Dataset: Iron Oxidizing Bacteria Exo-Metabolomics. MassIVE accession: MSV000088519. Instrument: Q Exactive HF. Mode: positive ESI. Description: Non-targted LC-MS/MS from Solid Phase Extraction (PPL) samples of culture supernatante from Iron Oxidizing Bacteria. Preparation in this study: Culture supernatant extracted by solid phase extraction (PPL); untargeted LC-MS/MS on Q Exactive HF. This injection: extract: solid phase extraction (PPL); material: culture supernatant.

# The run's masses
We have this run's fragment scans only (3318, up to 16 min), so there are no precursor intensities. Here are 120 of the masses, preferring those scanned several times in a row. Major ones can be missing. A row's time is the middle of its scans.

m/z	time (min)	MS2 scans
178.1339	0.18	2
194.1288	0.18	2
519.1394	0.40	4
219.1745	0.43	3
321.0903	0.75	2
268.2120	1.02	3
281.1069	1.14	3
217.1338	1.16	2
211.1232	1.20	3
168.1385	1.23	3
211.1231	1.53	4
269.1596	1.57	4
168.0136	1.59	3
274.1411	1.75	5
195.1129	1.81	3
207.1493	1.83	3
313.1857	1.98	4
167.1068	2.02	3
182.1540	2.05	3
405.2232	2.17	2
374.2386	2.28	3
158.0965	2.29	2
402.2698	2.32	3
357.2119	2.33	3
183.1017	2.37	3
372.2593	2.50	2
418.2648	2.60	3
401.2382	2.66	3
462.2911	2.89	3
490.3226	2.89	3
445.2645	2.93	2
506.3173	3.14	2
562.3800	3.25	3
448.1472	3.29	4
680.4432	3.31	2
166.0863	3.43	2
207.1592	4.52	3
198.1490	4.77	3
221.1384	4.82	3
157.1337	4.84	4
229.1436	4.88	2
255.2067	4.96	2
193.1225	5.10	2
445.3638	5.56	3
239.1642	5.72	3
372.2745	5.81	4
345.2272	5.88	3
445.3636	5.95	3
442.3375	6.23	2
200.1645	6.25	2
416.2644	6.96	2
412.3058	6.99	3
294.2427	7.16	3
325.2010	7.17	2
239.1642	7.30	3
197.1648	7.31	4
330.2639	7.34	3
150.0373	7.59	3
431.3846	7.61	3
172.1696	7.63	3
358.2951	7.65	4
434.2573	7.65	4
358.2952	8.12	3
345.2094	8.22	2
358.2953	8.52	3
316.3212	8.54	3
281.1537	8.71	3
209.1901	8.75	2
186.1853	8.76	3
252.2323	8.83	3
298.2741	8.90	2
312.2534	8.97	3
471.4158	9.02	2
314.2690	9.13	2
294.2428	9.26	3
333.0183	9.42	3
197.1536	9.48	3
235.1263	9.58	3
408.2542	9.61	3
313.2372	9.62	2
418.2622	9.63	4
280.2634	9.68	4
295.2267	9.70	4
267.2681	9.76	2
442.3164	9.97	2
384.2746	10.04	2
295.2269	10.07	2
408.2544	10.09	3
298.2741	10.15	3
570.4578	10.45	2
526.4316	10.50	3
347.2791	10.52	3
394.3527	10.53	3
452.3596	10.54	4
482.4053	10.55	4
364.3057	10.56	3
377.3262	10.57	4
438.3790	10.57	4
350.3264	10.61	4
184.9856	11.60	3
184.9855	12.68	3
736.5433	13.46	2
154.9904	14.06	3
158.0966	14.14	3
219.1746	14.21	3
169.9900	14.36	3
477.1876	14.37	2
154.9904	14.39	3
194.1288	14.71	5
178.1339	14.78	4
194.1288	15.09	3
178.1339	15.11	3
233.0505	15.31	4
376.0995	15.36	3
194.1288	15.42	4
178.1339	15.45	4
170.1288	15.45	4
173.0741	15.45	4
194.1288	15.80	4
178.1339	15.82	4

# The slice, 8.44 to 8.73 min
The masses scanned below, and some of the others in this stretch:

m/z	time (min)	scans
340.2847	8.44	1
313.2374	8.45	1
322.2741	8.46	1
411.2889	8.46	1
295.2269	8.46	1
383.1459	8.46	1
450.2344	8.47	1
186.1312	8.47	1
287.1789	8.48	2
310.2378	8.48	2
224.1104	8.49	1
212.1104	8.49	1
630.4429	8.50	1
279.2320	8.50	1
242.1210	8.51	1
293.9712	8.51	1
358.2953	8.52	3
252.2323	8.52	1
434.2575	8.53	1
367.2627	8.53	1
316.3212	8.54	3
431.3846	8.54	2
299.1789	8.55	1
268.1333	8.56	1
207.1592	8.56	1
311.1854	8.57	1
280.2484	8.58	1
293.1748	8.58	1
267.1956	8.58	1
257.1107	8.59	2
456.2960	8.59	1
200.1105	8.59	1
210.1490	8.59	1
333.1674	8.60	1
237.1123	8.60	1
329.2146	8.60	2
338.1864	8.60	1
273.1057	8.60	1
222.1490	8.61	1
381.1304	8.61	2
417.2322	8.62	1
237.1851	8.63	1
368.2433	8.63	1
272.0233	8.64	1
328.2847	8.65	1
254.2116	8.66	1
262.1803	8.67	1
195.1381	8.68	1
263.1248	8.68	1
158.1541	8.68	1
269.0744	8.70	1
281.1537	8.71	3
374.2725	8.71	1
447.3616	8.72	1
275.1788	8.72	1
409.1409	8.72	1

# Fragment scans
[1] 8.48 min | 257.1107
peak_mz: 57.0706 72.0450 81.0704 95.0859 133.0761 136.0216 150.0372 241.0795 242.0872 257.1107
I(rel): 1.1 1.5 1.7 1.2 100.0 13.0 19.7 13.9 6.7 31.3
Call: Ion formula C15H17N2S+; adduct and structure open.
Peaks: m/z 257.1107 precursor; m/z 241.0795 C14H13N2S+ loss of CH4; m/z 150.0372 C8H8NS+ loss of C7H9N; m/z 136.0216 C7H6NS+ loss of C8H11N; m/z 133.0761 C8H9N2+ loss of C7H8S

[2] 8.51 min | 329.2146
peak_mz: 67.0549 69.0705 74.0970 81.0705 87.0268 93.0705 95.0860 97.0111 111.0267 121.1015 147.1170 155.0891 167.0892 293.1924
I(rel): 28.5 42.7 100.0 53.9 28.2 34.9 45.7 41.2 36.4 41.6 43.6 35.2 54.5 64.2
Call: Best ion formula, uncertain: C18H33O3S+.
Peaks: m/z 167.0892 C10H15S+ loss of C8H18O3; m/z 155.0891 C9H15S+ loss of C9H18O3; m/z 147.1170 C11H15+; m/z 121.1015 C9H13+; m/z 111.0267 C6H7S+; m/z 97.0111 C5H5S+; m/z 95.0860 C7H11+; m/z 93.0705 C7H9+; m/z 87.0268 C4H7S+; m/z 81.0705 C6H9+; m/z 69.0705 C5H9+; m/z 67.0549 C5H7+

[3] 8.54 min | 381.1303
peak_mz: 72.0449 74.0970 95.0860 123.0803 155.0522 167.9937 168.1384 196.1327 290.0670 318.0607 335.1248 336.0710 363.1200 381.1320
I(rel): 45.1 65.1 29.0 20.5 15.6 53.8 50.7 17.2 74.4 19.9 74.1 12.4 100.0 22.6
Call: Tentative formulas, best first: C18H25N2O3S2+, score 0.61; C17H21N2O8+, score 0.39. If right, neutral C18H24N2O3S2, [M+H]+. Assuming C18H25N2O3S2+: assigned ions: 363.1200 C18H23N2O2S2+, 335.1248 C17H23N2OS2+, 290.0670 C15H16NOS2+, 168.1384 C10H18NO+, 167.9937 C7H6NS2+, 155.0522 C8H11OS+, 123.0803 C8H11O+, 95.0860 C7H11+, 74.0970 C4H12N+, 72.0449 C3H6NO+. Neutral losses: H2O to 363.1200, CH2O2 to 335.1248, C3H9NO2 to 290.0670.

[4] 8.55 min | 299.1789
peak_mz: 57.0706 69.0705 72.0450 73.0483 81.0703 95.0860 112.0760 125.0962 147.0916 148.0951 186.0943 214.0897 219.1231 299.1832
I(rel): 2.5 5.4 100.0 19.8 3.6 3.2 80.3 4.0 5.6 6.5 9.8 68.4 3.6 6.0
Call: Tentative formulas, best first: C15H27N2O2S+, score 0.58. If right, neutral C15H26N2O2S, [M+H]+. Assuming C15H27N2O2S+: fragments: 214.0897 C10H16NO2S+, 147.0916 C9H11N2+, 112.0760 C6H10NO+, 72.0450 C3H6NO+, 69.0705 C5H9+.

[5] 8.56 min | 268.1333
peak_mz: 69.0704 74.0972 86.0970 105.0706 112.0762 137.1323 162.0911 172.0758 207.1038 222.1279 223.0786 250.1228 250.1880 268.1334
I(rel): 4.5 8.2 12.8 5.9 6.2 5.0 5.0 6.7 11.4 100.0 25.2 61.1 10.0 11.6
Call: C17H18NO2+; most likely C17H17NO2 as [M+H]+. No structure assigned.
Peaks: m/z 268.1334 precursor; m/z 250.1228 C17H16NO+ loss of H2O; m/z 222.1279 C16H16N+ loss of CH2O2; m/z 172.0758 C11H10NO+ loss of C6H8O; m/z 162.0911 C10H12NO+ loss of C7H6O; m/z 112.0762 C6H10NO+ loss of C11H8O; m/z 105.0706 C8H9+ loss of C9H9NO2; m/z 86.0970 C5H12N+ loss of C12H6O2; m/z 69.0704 C5H9+ loss of C12H9NO2

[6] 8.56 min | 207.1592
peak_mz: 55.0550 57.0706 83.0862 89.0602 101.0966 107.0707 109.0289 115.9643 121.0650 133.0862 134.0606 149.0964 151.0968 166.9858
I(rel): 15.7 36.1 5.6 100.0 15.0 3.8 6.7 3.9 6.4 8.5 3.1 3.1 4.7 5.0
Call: Likely Triethylene glycol monobutyl ether, CCCCOCCOCCOCCO or a close isomer (C10H22O4, [M+H]+). Likely class: Organooxygen compounds.
Peaks: m/z 151.0968 C6H15O4+ loss of C4H8; m/z 133.0862 C6H13O3+ loss of C4H10O; m/z 101.0966 C6H13O+ loss of C4H10O3; m/z 89.0602 C4H9O2+ loss of C6H14O2; m/z 83.0862 C6H11+; m/z 57.0706 C4H9+ loss of C6H14O4; m/z 55.0550 C4H7+
Chance of each structure for C10H22O4 [M+H]+: Triethylene glycol monobutyl ether, CCCCOCCOCCOCCO 0.44; something else 0.56

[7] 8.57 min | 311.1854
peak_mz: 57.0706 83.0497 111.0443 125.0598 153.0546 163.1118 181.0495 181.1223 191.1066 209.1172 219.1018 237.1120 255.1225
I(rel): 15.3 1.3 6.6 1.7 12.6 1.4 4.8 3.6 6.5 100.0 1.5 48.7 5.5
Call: C17H27O5+; most likely C17H26O5 as [M+H]+. No structure assigned.
Peaks: m/z 255.1225 C13H19O5+ loss of C4H8; m/z 237.1120 C13H17O4+ loss of C4H10O; m/z 209.1172 C12H17O3+ loss of C5H10O2; m/z 191.1066 C12H15O2+ loss of C5H12O3; m/z 181.0495 C9H9O4+ loss of C8H18O; m/z 153.0546 C8H9O3+ loss of C9H18O2; m/z 111.0443 C6H7O2+; m/z 57.0706 C4H9+

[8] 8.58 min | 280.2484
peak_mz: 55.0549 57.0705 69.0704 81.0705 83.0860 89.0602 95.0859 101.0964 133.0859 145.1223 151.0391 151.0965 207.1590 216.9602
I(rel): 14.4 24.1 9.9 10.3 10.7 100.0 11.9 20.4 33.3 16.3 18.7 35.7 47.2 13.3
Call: [M+NH4]+ of C14H30O4; best candidate, uncertain: 1-[2-[2-(2-butoxyethoxy)ethoxy]ethoxy]butane, CCCCOCCOCCOCCOCCCC.
Peaks: m/z 207.1590 C10H23O4+ loss of C4H11N; m/z 151.0965 C6H15O4+ loss of C8H19N; m/z 145.1223 C8H17O2+; m/z 101.0964 C6H13O+; m/z 95.0859 C7H11+; m/z 83.0860 C6H11+; m/z 81.0705 C6H9+; m/z 69.0704 C5H9+; m/z 57.0705 C4H9+; m/z 55.0549 C4H7+
Chance of each structure for C14H30O4 [M+NH4]+: 1-[2-[2-(2-butoxyethoxy)ethoxy]ethoxy]butane, CCCCOCCOCCOCCOCCCC 0.64; CC(C)COCCOCCOCCOCC(C)C 0.04; something else 0.32

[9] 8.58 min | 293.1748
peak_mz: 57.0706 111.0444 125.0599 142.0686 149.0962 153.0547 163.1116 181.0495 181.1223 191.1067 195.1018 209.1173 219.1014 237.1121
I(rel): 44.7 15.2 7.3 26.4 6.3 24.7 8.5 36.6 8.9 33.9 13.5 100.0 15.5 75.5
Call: C17H25O4+; most likely C17H24O4 as [M+H]+. No structure assigned.
Peaks: m/z 237.1121 C13H17O4+ loss of C4H8; m/z 219.1014 C13H15O3+ loss of C4H10O; m/z 209.1173 C12H17O3+ loss of C5H8O; m/z 195.1018 C11H15O3+ loss of C6H10O; m/z 191.1067 C12H15O2+ loss of C5H10O2; m/z 181.1223 C11H17O2+ loss of C6H8O2; m/z 181.0495 C9H9O4+ loss of C8H16; m/z 163.1116 C11H15O+ loss of C6H10O3; m/z 153.0547 C8H9O3+ loss of C9H16O; m/z 149.0962 C10H13O+ loss of C7H12O3; m/z 125.0599 C7H9O2+ loss of C10H16O2; m/z 111.0444 C6H7O2+ loss of C11H18O2; m/z 57.0706 C4H9+

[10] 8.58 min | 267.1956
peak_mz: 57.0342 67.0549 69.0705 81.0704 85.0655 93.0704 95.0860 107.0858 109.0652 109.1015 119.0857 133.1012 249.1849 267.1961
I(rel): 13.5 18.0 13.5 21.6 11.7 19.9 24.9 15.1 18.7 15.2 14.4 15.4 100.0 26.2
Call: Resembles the [M+H-2H2O]+ spectrum of FA 18:2;O3 (m/z 293.2111); the precursor differs by -C2H2. Ion formula C16H27O3+. The formula is firmer than the structure.
Peaks: m/z 267.1961 precursor; m/z 249.1849 C16H25O2+ loss of H2O; m/z 133.1012 C10H13+ loss of C6H14O3; m/z 119.0857 C9H11+ loss of C7H16O3; m/z 109.1015 C8H13+ loss of C8H14O3; m/z 109.0652 C7H9O+ loss of C9H18O2; m/z 107.0858 C8H11+ loss of C8H16O3; m/z 95.0860 C7H11+ loss of C9H16O3; m/z 93.0704 C7H9+ loss of C9H18O3; m/z 81.0704 C6H9+ loss of C10H18O3; m/z 69.0705 C5H9+ loss of C11H18O3; m/z 67.0549 C5H7+

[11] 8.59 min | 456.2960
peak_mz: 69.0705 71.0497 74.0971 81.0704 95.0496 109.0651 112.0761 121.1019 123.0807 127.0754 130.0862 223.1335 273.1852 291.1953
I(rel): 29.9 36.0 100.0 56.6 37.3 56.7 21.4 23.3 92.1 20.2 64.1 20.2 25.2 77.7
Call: Best ion formula, uncertain: C24H42NO7+.
Peaks: m/z 223.1335 C13H19O3+; m/z 130.0862 C6H12NO2+; m/z 127.0754 C7H11O2+; m/z 123.0807 C8H11O+; m/z 121.1019 C9H13+; m/z 112.0761 C6H10NO+; m/z 109.0651 C7H9O+; m/z 95.0496 C6H7O+; m/z 81.0704 C6H9+; m/z 74.0971 C4H12N+; m/z 71.0497 C4H7O+; m/z 69.0705 C5H9+

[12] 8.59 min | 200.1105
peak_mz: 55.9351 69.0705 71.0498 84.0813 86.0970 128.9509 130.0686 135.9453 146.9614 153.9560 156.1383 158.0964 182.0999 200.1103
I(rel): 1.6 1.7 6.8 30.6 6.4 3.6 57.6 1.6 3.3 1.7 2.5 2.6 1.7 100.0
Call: Ion formula C10H18NOS+; adduct and structure open.
Peaks: m/z 200.1103 precursor; m/z 156.1383 C9H18NO+ loss of CS; m/z 130.0686 C6H12NS+ loss of C4H6O; m/z 86.0970 C5H12N+ loss of C5H6OS; m/z 84.0813 C5H10N+ loss of C5H8OS; m/z 71.0498 C4H7O+ loss of C6H11NS

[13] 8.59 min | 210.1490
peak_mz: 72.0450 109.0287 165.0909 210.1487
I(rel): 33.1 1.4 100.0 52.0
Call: C12H20NO2+; most likely C12H19NO2 as [M+H]+. No structure assigned.
Peaks: m/z 210.1487 precursor; m/z 165.0909 C10H13O2+ loss of C2H7N; m/z 72.0450 C3H6NO+ loss of C9H14O

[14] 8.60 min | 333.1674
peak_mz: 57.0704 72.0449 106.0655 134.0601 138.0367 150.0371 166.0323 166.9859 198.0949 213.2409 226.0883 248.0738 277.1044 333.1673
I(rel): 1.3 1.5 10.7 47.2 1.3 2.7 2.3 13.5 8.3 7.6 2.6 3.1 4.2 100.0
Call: Elutes with scan 7, and the two masses fit one molecule, C17H26O5, as [M+H]+ there and [M+Na]+ here. That would make the ion C17H26NaO5+.

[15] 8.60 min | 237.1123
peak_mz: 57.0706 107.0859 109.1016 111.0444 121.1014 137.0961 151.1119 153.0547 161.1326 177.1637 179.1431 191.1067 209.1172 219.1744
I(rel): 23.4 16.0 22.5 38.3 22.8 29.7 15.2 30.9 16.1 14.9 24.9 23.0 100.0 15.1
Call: Ion formula C13H17O4+; adduct and structure open.
Peaks: m/z 209.1172 C12H17O3+ loss of CO; m/z 191.1067 C12H15O2+ loss of CH2O2; m/z 153.0547 C8H9O3+ loss of C5H8O; m/z 151.1119 C10H15O+ loss of C3H2O3; m/z 137.0961 C9H13O+ loss of C4H4O3; m/z 121.1014 C9H13+ loss of C4H4O4; m/z 111.0444 C6H7O2+ loss of C7H10O2; m/z 109.1016 C8H13+ loss of C5H4O4; m/z 107.0859 C8H11+ loss of C5H6O4; m/z 57.0706 C4H9+ loss of C9H8O4
Chance of each structure for C13H16O4 [M+H]+: CC1(C)CC(=O)C2=C(C1)OC1OC(=O)CC21C 0.11; CC1(C)CC(=O)C2=C(C1)OC1(CCC(=O)O1)C2 0.06; something else 0.83

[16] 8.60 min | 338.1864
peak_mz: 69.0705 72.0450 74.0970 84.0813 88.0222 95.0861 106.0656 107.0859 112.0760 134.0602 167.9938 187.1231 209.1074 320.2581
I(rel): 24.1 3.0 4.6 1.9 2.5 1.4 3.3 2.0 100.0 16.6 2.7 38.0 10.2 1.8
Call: C20H24N3O2+; most likely C20H23N3O2 as [M+H]+. No structure assigned.
Peaks: m/z 209.1074 C14H13N2+ loss of C6H11NO2; m/z 187.1231 C12H15N2+ loss of C8H9NO2; m/z 134.0602 C8H8NO+; m/z 112.0760 C6H10NO+; m/z 74.0970 C4H12N+; m/z 69.0705 C5H9+

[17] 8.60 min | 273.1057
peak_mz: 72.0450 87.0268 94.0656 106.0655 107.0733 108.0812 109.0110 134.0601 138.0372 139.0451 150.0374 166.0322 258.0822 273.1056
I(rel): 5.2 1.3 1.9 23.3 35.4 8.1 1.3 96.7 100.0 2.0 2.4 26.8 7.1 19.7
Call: C15H17N2OS+; most likely C15H16N2OS as [M+H]+. No structure assigned.
Peaks: m/z 273.1056 precursor; m/z 166.0322 C8H8NOS+ loss of C7H9N; m/z 138.0372 C7H8NS+ loss of C8H9NO; m/z 134.0601 C8H8NO+ loss of C7H9NS; m/z 108.0812 C7H10N+ loss of C8H7NOS; m/z 107.0733 C7H9N+•; m/z 106.0655 C7H8N+ loss of C8H9NOS; m/z 72.0450 C3H6NO+

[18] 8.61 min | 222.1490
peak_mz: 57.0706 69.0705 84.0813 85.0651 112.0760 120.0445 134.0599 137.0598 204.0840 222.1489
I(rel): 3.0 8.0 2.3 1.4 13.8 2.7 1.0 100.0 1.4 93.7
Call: Ion formula C13H20NO2+; adduct and structure open.
Peaks: m/z 222.1489 precursor; m/z 137.0598 C8H9O2+ loss of C5H11N; m/z 112.0760 C6H10NO+ loss of C7H10O; m/z 69.0705 C5H9+ loss of C8H11NO2

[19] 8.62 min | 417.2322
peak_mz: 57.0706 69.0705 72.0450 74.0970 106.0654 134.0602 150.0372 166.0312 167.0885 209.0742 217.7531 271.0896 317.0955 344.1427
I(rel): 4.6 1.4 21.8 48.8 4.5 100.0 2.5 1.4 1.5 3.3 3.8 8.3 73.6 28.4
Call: Low-mass fragments fit 134.0602 C8H8NO+, 74.0970 C4H12N+, 72.0450 C3H6NO+.

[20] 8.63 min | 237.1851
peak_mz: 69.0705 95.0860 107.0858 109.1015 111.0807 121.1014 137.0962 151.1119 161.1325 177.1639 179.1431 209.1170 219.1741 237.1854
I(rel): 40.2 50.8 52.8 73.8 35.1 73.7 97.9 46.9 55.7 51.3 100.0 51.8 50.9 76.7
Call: Ion formula C15H25O2+; adduct and structure open.
Peaks: m/z 237.1854 precursor; m/z 219.1741 C15H23O+ loss of H2O; m/z 179.1431 C12H19O+ loss of C3H6O; m/z 177.1639 C13H21+ loss of C2H4O2; m/z 161.1325 C12H17+ loss of C3H8O2; m/z 151.1119 C10H15O+ loss of C5H10O; m/z 137.0962 C9H13O+ loss of C6H12O; m/z 121.1014 C9H13+ loss of C6H12O2; m/z 111.0807 C7H11O+ loss of C8H14O; m/z 109.1015 C8H13+ loss of C7H12O2; m/z 107.0858 C8H11+ loss of C7H14O2; m/z 95.0860 C7H11+ loss of C8H14O2; m/z 69.0705 C5H9+ loss of C10H16O2

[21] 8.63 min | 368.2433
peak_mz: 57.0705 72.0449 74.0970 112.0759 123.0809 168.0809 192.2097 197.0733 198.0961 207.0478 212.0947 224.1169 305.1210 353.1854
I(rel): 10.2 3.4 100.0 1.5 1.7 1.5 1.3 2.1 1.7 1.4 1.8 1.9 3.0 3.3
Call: Best ion formula, uncertain: C20H34NO5+.
Peaks: m/z 74.0970 C4H12N+; m/z 57.0705 C4H9+

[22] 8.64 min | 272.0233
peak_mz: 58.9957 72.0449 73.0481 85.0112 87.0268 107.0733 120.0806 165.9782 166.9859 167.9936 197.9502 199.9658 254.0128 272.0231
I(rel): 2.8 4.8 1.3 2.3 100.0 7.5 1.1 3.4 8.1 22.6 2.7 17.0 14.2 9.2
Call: C11H14NOS3+; most likely C11H13NOS3 as [M+H]+. No structure assigned.
Peaks: m/z 272.0231 precursor; m/z 254.0128 C11H12NS3+ loss of H2O; m/z 199.9658 C7H6NS3+ loss of C4H8O; m/z 167.9936 C7H6NS2+ loss of C4H8OS; m/z 87.0268 C4H7S+ loss of C7H7NOS2; m/z 72.0449 C3H6NO+ loss of C8H8S3
Chance of each structure for C11H13NOS3 [M+H]+: 4-(1,3-benzothiazol-2-yldisulfanyl)butan-1-ol, OCCCCSSc1nc2ccccc2s1 0.37; 2-(2-ethylsulfinylethylsulfanyl)-1,3-benzothiazole, CCS(=O)CCSc1nc2ccccc2s1 0.12; something else 0.51

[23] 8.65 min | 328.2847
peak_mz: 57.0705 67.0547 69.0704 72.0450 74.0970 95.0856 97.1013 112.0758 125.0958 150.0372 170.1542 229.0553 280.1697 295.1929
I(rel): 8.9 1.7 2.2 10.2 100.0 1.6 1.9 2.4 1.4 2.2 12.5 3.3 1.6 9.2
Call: Ion formula C19H38NO3+; adduct and structure open.
Peaks: m/z 170.1542 C10H20NO+ loss of C9H18O2; m/z 74.0970 C4H12N+; m/z 72.0450 C3H6NO+; m/z 57.0705 C4H9+

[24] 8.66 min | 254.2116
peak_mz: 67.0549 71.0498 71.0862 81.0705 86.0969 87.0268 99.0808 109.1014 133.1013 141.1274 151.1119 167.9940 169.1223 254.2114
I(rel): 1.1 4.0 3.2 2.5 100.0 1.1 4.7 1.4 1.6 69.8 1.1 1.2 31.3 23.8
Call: Ion formula C15H28NO2+; adduct and structure open.
Peaks: m/z 254.2114 precursor; m/z 169.1223 C10H17O2+ loss of C5H11N; m/z 141.1274 C9H17O+ loss of C6H11NO; m/z 99.0808 C6H11O+ loss of C9H17NO; m/z 86.0969 C5H12N+ loss of C10H16O2; m/z 71.0498 C4H7O+ loss of C11H21NO

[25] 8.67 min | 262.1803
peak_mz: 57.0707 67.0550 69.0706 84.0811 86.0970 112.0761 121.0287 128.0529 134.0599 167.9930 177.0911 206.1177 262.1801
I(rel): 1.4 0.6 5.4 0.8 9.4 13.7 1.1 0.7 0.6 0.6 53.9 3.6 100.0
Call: Ion formula C16H24NO2+; adduct and structure open. Likely class: Piperidines.
Peaks: m/z 262.1801 precursor; m/z 206.1177 C12H16NO2+ loss of C4H8; m/z 177.0911 C11H13O2+ loss of C5H11N; m/z 112.0761 C6H10NO+ loss of C10H14O; m/z 86.0970 C5H12N+ loss of C11H12O2; m/z 69.0706 C5H9+ loss of C11H15NO2

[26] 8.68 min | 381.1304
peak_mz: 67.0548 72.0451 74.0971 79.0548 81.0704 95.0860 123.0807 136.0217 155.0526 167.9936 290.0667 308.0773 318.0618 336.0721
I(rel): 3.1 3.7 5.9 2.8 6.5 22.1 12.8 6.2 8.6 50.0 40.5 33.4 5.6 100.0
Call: Low-mass fragments fit 123.0807 C8H11O+, 95.0860 C7H11+, 81.0704 C6H9+, 74.0971 C4H12N+.

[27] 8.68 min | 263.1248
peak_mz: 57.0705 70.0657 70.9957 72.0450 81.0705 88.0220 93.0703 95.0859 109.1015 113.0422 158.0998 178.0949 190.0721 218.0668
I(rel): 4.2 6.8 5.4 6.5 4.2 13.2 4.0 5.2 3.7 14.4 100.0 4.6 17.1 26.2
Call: Tentative formulas, best first: C11H23N2OS2+, score 0.63. If right, neutral C11H22N2OS2, [M+H]+. Assuming C11H23N2OS2+: fragment formulas: 218.0668 C9H16NOS2+, 190.0721 C8H16NS2+, 158.0998 C8H16NS+, 113.0422 C6H9S+, 95.0859 C7H11+, 93.0703 C7H9+, 88.0220 C3H6NS+, 81.0705 C6H9+, 72.0450 C3H6NO+, 70.9957 C3H3S+, 70.0657 C4H8N+, 57.0705 C4H9+. Neutral losses: C2H7N to 218.0668.

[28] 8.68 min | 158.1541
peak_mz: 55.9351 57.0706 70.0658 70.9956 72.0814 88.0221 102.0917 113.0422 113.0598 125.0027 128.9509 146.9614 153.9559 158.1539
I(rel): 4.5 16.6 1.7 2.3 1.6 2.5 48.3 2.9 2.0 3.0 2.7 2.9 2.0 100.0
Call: C9H20NO+; most likely C9H19NO as [M+H]+. No structure assigned.
Peaks: m/z 158.1539 precursor; m/z 102.0917 C5H12NO+ loss of C4H8; m/z 57.0706 C4H9+ loss of C5H11NO
Chance of each structure for C9H19NO [M+H]+: 3-methyl-N-(2-methylpropyl)butanamide, CC(C)CNC(=O)CC(C)C 0.06; N-(2-methylpropyl)pentanamide, CCCCC(=O)NCC(C)C 0.06; N,N-dibutylformamide, CCCCN(C=O)CCCC 0.05; something else 0.83

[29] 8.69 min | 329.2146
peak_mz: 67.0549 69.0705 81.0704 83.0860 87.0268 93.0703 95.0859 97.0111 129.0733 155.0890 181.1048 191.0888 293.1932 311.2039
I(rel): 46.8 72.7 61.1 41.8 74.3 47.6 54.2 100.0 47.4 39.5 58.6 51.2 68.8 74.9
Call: Best ion formula, uncertain: C18H33O3S+.
Peaks: m/z 181.1048 C11H17S+ loss of C7H16O3; m/z 155.0890 C9H15S+ loss of C9H18O3; m/z 129.0733 C7H13S+; m/z 97.0111 C5H5S+; m/z 95.0859 C7H11+; m/z 93.0703 C7H9+; m/z 87.0268 C4H7S+; m/z 83.0860 C6H11+; m/z 81.0704 C6H9+; m/z 69.0705 C5H9+; m/z 67.0549 C5H7+

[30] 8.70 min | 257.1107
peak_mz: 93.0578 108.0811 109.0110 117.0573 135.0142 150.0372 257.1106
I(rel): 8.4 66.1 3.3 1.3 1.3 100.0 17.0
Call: C15H17N2S+; most likely C15H16N2S as [M+H]+. No structure assigned. Likely class: Benzene and substituted derivatives.
Peaks: m/z 257.1106 precursor; m/z 150.0372 C8H8NS+ loss of C7H9N; m/z 108.0811 C7H10N+ loss of C8H7NS
Chance of each structure for C15H16N2S [M+H]+: Cc1ccccc1NC(=S)N(C)c1ccccc1 (in silico) 0.11; 1-methyl-3-(4-methylphenyl)-1-phenylthiourea, Cc1ccc(NC(=S)N(C)c2ccccc2)cc1 0.06; something else 0.83

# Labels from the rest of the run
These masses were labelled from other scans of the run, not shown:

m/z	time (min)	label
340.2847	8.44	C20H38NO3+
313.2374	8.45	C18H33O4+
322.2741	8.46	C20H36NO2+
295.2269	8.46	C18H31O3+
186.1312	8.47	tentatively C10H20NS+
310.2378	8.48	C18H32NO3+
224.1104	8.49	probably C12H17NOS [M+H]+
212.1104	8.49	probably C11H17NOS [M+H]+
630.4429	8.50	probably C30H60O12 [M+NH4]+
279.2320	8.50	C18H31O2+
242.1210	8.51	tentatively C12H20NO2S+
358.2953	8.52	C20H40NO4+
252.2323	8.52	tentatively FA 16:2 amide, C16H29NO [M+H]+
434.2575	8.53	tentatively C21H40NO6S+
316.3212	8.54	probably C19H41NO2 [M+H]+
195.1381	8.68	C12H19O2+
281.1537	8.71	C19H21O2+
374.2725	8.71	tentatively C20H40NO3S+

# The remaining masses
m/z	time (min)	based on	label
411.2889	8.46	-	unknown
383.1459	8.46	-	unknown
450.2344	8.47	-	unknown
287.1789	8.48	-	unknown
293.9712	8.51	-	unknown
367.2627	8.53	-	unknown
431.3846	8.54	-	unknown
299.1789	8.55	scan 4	unknown
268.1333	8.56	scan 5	probably C17H17NO2 [M+H]+
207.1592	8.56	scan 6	likely Triethylene glycol monobutyl ether or an isomer, C10H22O4 [M+H]+, usually a lab contaminant
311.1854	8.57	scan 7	probably C17H26O5 [M+H]+
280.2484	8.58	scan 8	tentatively 1-[2-[2-(2-butoxyethoxy)ethoxy]ethoxy]butane, C14H30O4 [M+NH4]+, usually a lab contaminant
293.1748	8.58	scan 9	probably C17H24O4 [M+H]+
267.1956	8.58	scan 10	C16H27O3+
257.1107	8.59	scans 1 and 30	probably C15H16N2S [M+H]+
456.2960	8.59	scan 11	tentatively C24H42NO7+
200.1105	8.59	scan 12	C10H18NOS+
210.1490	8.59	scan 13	probably C12H19NO2 [M+H]+
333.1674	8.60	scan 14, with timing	probably [M+Na]+ of the molecule that gives 311.1854 (C17H26O5)
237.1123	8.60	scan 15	C13H17O4+
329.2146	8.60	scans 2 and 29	tentatively C18H33O3S+
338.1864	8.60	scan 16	probably C20H23N3O2 [M+H]+
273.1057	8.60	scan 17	probably C15H16N2OS [M+H]+
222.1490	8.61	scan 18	C13H20NO2+
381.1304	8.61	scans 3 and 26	unknown
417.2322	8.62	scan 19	unknown
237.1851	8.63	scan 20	C15H25O2+
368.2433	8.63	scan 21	tentatively C20H34NO5+
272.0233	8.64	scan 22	probably C11H13NOS3 [M+H]+
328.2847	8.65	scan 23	C19H38NO3+
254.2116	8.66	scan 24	C15H28NO2+
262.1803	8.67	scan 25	C16H24NO2+
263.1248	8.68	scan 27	unknown
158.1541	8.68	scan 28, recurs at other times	probably C9H19NO [M+H]+ (perhaps background, or a peak's tail)
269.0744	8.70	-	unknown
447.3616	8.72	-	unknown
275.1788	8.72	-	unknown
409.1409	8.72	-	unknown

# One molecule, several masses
- At 8.57 min, 2 masses probably come from one molecule, C17H26O5: 311.1854 [M+H]+ and 333.1674 [M+Na]+.